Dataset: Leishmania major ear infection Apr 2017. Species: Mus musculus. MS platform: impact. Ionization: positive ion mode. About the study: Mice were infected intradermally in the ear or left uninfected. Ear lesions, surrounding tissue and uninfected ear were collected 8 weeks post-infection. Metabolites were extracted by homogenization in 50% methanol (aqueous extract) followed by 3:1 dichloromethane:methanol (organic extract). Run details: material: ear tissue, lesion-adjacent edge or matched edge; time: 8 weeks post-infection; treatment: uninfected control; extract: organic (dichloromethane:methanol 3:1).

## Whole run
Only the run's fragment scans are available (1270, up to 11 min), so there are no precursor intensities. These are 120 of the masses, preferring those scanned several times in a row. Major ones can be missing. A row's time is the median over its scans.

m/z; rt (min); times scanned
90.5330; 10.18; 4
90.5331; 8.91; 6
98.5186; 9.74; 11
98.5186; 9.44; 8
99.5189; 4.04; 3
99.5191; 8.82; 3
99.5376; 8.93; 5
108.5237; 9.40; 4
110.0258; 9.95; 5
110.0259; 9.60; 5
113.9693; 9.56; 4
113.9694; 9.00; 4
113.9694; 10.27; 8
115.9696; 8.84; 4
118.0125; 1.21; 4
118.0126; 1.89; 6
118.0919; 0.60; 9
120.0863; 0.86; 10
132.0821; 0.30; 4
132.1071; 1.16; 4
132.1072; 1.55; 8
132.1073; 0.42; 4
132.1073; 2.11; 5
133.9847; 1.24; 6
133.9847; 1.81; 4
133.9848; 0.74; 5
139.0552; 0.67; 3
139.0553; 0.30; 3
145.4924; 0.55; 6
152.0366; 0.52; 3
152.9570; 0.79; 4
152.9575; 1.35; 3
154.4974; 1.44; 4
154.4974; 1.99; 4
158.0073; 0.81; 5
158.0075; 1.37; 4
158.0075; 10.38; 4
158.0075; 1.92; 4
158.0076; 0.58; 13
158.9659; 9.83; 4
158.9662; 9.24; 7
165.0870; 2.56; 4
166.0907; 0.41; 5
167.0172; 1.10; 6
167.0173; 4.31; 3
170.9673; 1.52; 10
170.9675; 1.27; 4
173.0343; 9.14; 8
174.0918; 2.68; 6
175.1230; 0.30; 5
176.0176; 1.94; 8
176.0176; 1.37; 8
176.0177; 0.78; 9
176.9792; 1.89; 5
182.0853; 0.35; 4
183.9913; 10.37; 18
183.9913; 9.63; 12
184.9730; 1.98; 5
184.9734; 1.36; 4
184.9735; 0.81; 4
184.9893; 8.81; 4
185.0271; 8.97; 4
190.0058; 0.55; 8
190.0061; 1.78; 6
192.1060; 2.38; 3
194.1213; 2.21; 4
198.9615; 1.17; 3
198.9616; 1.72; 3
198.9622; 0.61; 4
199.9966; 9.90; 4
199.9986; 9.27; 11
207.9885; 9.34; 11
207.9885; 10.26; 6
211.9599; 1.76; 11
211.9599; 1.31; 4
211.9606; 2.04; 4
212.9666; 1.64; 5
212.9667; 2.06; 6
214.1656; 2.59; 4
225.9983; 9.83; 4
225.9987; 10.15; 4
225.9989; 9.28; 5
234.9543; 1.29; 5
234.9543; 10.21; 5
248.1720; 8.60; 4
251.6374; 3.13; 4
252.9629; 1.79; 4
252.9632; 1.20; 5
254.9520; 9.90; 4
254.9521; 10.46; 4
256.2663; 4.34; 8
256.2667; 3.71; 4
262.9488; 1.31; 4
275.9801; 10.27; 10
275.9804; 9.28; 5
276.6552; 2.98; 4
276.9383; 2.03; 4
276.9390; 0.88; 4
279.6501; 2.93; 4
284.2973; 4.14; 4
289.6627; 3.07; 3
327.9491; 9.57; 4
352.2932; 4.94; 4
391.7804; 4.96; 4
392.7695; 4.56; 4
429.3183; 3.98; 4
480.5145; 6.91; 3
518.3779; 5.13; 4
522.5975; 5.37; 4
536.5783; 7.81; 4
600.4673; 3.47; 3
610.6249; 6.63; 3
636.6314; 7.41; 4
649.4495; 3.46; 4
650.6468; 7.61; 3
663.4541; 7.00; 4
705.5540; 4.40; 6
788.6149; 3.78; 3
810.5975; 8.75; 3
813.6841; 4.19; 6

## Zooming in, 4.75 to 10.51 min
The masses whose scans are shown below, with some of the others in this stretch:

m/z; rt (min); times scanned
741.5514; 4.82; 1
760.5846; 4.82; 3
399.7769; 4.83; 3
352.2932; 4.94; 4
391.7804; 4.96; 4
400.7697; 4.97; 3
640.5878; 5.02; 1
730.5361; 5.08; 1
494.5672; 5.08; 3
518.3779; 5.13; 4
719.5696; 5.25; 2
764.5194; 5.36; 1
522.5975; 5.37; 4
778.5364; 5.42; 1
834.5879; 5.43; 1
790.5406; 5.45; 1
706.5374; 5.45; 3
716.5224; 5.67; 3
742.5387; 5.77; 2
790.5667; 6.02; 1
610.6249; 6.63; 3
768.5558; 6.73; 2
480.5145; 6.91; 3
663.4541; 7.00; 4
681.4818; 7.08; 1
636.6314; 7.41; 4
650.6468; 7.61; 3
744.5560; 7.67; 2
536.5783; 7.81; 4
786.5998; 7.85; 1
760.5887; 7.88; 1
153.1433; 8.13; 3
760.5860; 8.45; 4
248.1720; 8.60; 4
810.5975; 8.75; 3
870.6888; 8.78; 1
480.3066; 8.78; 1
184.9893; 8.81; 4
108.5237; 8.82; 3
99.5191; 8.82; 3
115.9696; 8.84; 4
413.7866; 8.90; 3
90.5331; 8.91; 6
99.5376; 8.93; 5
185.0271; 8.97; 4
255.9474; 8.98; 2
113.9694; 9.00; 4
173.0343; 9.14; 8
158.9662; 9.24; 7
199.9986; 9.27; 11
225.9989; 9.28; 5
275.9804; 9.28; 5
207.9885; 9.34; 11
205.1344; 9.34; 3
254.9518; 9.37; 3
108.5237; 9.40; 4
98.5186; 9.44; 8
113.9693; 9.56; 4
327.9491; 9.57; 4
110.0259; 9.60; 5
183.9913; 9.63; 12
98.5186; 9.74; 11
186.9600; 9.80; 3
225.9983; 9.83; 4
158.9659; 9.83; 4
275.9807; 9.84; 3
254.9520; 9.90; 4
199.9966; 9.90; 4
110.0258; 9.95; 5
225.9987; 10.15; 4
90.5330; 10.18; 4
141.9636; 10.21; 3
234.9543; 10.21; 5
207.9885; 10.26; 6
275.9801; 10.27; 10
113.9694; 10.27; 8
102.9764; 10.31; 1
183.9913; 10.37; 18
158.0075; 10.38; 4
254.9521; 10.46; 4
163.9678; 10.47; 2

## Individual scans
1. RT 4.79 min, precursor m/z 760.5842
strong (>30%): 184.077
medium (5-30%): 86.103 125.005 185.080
A weak lead: PC 34:1, C42H82NO8P, [M+H]+. The call may need more than this one scan. Confidence 0.55.
Fragment ions:
  184.077 C12H10NO+

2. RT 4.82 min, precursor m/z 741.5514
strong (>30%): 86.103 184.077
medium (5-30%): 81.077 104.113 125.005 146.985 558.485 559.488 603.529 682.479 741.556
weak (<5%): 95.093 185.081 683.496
Best ion formula, uncertain: C39H79N2NaO7P+. Confidence 0.58.
Fragment ions:
  741.556 C39H79N2NaO7P+ precursor
  682.479 C36H70NNaO7P+ loss of C3H9N
  184.077 C12H10NO+
  146.985 C4H4O4P+

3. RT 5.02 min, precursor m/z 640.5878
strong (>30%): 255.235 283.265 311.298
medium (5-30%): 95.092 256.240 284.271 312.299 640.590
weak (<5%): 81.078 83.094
Best ion formula, uncertain: C39H78NO5+.
Fragment ions:
  640.590 C39H78NO5+ precursor
  311.298 C20H39O2+
  283.265 C18H35O2+
  255.235 C16H31O2+

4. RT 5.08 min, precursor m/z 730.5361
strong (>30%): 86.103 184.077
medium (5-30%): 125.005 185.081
Likely formula C40H76NO8P ([M+H]+, ion C40H77NO8P+). Confidence 0.88. Likely class: Glycerophospholipids. A better scan would help confirm this.
Fragment ions:
  184.077 C12H10NO+

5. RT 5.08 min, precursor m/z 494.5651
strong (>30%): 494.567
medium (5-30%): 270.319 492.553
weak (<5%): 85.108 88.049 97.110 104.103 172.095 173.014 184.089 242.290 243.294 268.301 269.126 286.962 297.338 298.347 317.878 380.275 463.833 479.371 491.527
Best ion formula, uncertain: C34H72N+.

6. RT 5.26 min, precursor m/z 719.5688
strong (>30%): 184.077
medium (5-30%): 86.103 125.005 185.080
Best ion formula, uncertain: C39H80N2O7P+. A better scan would help confirm this. Confidence 0.70.
Fragment ions:
  184.077 C12H10NO+

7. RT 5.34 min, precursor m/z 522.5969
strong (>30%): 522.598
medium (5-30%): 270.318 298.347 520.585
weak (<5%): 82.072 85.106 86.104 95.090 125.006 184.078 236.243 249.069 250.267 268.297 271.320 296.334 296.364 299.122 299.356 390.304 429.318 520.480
The ion is C36H76N+.

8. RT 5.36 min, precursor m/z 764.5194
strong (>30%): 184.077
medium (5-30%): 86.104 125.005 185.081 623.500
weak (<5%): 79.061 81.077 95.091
The ion is C43H75NO8P+. Confidence 0.99. Likely class: Glycerophospholipids.
Fragment ions:
  184.077 C12H10NO+

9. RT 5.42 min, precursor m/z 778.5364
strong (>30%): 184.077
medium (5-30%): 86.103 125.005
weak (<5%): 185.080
Likely formula C44H76NO8P ([M+H]+, ion C44H77NO8P+). Confidence 0.94. Likely class: Glycerophospholipids.
Fragment ions:
  184.077 C12H10NO+

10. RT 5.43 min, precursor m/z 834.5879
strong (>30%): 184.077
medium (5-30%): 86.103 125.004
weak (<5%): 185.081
Likely the lipid PC 36:2;O3 (C44H84NO11P, [M+H]+). Confidence 0.74.
Fragment ions:
  184.077 C12H10NO+

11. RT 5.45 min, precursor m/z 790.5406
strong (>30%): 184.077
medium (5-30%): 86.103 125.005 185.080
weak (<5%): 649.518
Best ion formula, uncertain: C45H77NO8P+.
Fragment ions:
  184.077 C12H10NO+

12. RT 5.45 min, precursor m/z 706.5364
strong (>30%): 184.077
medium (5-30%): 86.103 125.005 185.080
Likely formula C38H76NO8P ([M+H]+, ion C38H77NO8P+). Confidence 0.91. Likely class: Glycerophospholipids.
Fragment ions:
  184.077 C12H10NO+

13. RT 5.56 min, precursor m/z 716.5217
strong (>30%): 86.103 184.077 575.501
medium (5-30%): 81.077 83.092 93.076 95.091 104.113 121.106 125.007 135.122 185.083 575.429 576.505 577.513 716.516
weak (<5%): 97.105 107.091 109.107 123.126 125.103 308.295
The ion is C39H75NO8P+. Confidence 0.99.
Fragment ions:
  308.295 C20H38NO+
  184.077 C12H10NO+

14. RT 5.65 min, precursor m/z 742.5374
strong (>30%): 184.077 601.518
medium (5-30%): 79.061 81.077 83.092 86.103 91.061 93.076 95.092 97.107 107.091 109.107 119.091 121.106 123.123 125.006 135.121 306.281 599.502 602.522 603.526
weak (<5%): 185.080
The ion is C41H77NO8P+. Confidence 0.99. Likely class: Glycerophospholipids.
Fragment ions:
  601.518 C39H69O4+
  306.281 C20H36NO+
  184.077 C12H10NO+

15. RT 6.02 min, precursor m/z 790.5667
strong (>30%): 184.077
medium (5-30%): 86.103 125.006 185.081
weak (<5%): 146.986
Likely formula C42H80NO10P ([M+H]+, ion C42H81NO10P+). Confidence 0.91. Likely class: Glycerophospholipids.
Fragment ions:
  184.077 C12H10NO+

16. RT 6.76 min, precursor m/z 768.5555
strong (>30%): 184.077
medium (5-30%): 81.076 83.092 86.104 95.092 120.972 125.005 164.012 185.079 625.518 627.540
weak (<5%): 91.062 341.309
The ion is C43H79NO8P+. Confidence 0.99.
Fragment ions:
  627.540 C41H71O4+
  184.077 C12H10NO+
  164.012 C4H7NO4P+

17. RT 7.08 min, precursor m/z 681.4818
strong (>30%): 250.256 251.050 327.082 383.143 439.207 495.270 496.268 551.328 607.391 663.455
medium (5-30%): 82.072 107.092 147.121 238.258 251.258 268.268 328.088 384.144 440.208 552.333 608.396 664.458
Best ion formula, uncertain: C42H67NO4P+. What was isolated is the M+1 isotope of that ion. Confidence 0.63.

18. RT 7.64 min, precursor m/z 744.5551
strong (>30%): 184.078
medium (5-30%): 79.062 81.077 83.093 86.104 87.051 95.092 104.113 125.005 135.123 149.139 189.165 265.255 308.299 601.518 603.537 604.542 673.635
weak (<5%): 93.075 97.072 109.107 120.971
The ion is C41H79NO8P+. Confidence 1.00. Likely class: Glycerophospholipids.
Fragment ions:
  603.537 C39H71O4+
  265.255 C18H33O+
  189.165 C14H21+
  184.078 C12H10NO+

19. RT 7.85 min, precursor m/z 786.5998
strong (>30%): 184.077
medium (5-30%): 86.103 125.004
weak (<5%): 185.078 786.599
The ion is C44H85NO8P+. Confidence 0.99. Likely class: Glycerophospholipids.
Fragment ions:
  786.599 C44H85NO8P+ precursor
  184.077 C12H10NO+

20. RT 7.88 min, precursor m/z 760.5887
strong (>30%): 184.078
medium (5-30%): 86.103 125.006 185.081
Likely formula C42H82NO8P ([M+H]+, ion C42H83NO8P+). Confidence 0.95. Likely class: Glycerophospholipids.
Fragment ions:
  184.078 C12H10NO+

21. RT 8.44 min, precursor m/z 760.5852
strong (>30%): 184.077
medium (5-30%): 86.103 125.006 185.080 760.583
Likely formula C42H82NO8P ([M+H]+, ion C42H83NO8P+). Confidence 0.89. Likely class: Glycerophospholipids. A better scan would help confirm this.
Fragment ions:
  760.583 C42H83NO8P+ precursor
  184.077 C12H10NO+

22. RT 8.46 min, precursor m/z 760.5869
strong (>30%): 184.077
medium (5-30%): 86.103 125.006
Likely formula C42H82NO8P ([M+H]+, ion C42H83NO8P+). Confidence 0.88. Likely class: Glycerophospholipids. A better scan would help confirm this.
Fragment ions:
  184.077 C12H10NO+

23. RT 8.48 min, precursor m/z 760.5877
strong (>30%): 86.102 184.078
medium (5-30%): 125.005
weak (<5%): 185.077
Likely formula C42H82NO8P ([M+H]+, ion C42H83NO8P+). Confidence 0.90. Likely class: Glycerophospholipids. A better scan would help confirm this.
Fragment ions:
  184.078 C12H10NO+

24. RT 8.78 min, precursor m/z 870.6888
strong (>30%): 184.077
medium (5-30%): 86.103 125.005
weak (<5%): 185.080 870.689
Likely formula C50H96NO8P ([M+H]+, ion C50H97NO8P+). Confidence 0.95. Likely class: Glycerophospholipids.
Fragment ions:
  870.689 C50H97NO8P+ precursor
  184.077 C12H10NO+

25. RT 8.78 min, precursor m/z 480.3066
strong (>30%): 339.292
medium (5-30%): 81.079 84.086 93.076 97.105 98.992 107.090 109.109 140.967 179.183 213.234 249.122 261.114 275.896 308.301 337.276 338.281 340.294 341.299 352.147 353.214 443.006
Fragments are those of a lysophosphatidylethanolamine. Mass fits LPE 18:1, C23H46NO7P, as [M+H]+.
Fragment ions:
  339.292 C21H39O3+
  337.276 C21H37O3+
  261.114 C15H17O4+

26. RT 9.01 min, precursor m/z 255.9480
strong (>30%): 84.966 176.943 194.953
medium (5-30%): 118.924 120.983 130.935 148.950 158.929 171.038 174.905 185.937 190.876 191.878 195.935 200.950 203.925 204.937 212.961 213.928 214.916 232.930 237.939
Likely inorganic or metal-containing ion. A better scan would help confirm this. Confidence 0.77.

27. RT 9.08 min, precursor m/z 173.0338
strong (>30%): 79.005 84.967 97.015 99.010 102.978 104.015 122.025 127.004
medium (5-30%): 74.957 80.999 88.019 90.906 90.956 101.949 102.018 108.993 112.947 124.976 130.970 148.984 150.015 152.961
Unknown.

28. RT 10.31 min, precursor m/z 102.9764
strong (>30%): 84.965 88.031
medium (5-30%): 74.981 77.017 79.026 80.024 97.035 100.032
Losses from the precursor: H2O to 84.965, CO to 74.981.

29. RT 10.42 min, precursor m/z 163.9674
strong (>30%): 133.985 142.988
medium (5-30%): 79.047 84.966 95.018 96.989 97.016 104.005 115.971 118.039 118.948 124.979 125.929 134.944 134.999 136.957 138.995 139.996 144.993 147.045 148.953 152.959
Losses from the precursor: HCN to 136.957, CH3NO to 118.948.

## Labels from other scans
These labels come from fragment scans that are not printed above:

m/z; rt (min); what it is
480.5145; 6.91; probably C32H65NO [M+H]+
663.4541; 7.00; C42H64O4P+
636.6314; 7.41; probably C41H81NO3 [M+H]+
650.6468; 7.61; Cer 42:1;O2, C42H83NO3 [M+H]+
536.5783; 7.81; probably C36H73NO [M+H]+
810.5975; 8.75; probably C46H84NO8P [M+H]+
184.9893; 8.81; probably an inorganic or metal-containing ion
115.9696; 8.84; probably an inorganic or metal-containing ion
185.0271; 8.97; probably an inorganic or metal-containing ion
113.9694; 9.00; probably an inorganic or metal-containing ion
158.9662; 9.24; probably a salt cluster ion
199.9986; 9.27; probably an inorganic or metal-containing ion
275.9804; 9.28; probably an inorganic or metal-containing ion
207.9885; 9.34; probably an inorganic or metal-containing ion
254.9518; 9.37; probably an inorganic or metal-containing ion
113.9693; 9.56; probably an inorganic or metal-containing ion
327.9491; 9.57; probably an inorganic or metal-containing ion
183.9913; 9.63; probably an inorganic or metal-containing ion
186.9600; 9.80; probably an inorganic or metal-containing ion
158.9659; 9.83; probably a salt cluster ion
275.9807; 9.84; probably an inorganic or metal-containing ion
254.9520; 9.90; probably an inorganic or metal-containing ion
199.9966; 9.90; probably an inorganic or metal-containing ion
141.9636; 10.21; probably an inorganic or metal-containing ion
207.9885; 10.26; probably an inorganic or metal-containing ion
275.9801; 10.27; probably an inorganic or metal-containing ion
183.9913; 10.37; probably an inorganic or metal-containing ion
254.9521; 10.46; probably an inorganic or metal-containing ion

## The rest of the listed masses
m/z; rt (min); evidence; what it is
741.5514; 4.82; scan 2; tentatively C39H79N2NaO7P+
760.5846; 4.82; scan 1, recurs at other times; tentatively PC 34:1, C42H82NO8P [M+H]+ (perhaps background, or a peak's tail)
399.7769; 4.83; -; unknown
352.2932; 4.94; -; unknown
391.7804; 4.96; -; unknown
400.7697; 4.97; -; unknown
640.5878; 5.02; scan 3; tentatively C39H78NO5+
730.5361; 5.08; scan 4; probably C40H76NO8P [M+H]+
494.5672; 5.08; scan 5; tentatively C34H72N+
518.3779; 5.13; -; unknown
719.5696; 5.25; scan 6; tentatively C39H80N2O7P+
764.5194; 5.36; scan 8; C43H75NO8P+
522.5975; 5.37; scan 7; probably C36H76N+
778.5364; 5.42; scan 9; probably C44H76NO8P [M+H]+
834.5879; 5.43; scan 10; likely PC 36:2;O3, C44H84NO11P [M+H]+
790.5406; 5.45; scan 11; tentatively C45H77NO8P+
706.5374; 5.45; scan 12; probably C38H76NO8P [M+H]+
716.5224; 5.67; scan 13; C39H75NO8P+
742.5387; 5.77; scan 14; C41H77NO8P+
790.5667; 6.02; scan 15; probably C42H80NO10P [M+H]+
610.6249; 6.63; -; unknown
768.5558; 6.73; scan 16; C43H79NO8P+
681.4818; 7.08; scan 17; perhaps an isotope peak of C42H67NO4P+
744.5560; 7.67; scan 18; C41H79NO8P+
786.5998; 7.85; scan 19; C44H85NO8P+
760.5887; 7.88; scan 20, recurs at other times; probably C42H82NO8P [M+H]+ (perhaps background, or a peak's tail)
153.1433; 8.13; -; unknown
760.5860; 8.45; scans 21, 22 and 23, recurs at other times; probably C42H82NO8P [M+H]+ (perhaps background, or a peak's tail)
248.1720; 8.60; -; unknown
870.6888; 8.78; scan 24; probably C50H96NO8P [M+H]+
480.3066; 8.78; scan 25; LPE 18:1, C23H46NO7P [M+H]+
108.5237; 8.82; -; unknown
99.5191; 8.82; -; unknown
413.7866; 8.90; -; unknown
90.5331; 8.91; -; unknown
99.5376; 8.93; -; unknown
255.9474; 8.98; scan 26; probably an inorganic or metal-containing ion
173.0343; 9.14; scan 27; unknown
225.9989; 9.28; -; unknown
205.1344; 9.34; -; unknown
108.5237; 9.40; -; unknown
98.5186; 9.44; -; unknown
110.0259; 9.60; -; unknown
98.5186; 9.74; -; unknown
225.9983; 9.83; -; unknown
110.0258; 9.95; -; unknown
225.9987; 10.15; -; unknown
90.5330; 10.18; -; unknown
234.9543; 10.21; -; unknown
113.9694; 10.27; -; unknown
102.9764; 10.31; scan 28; unknown
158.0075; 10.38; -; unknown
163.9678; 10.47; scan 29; unknown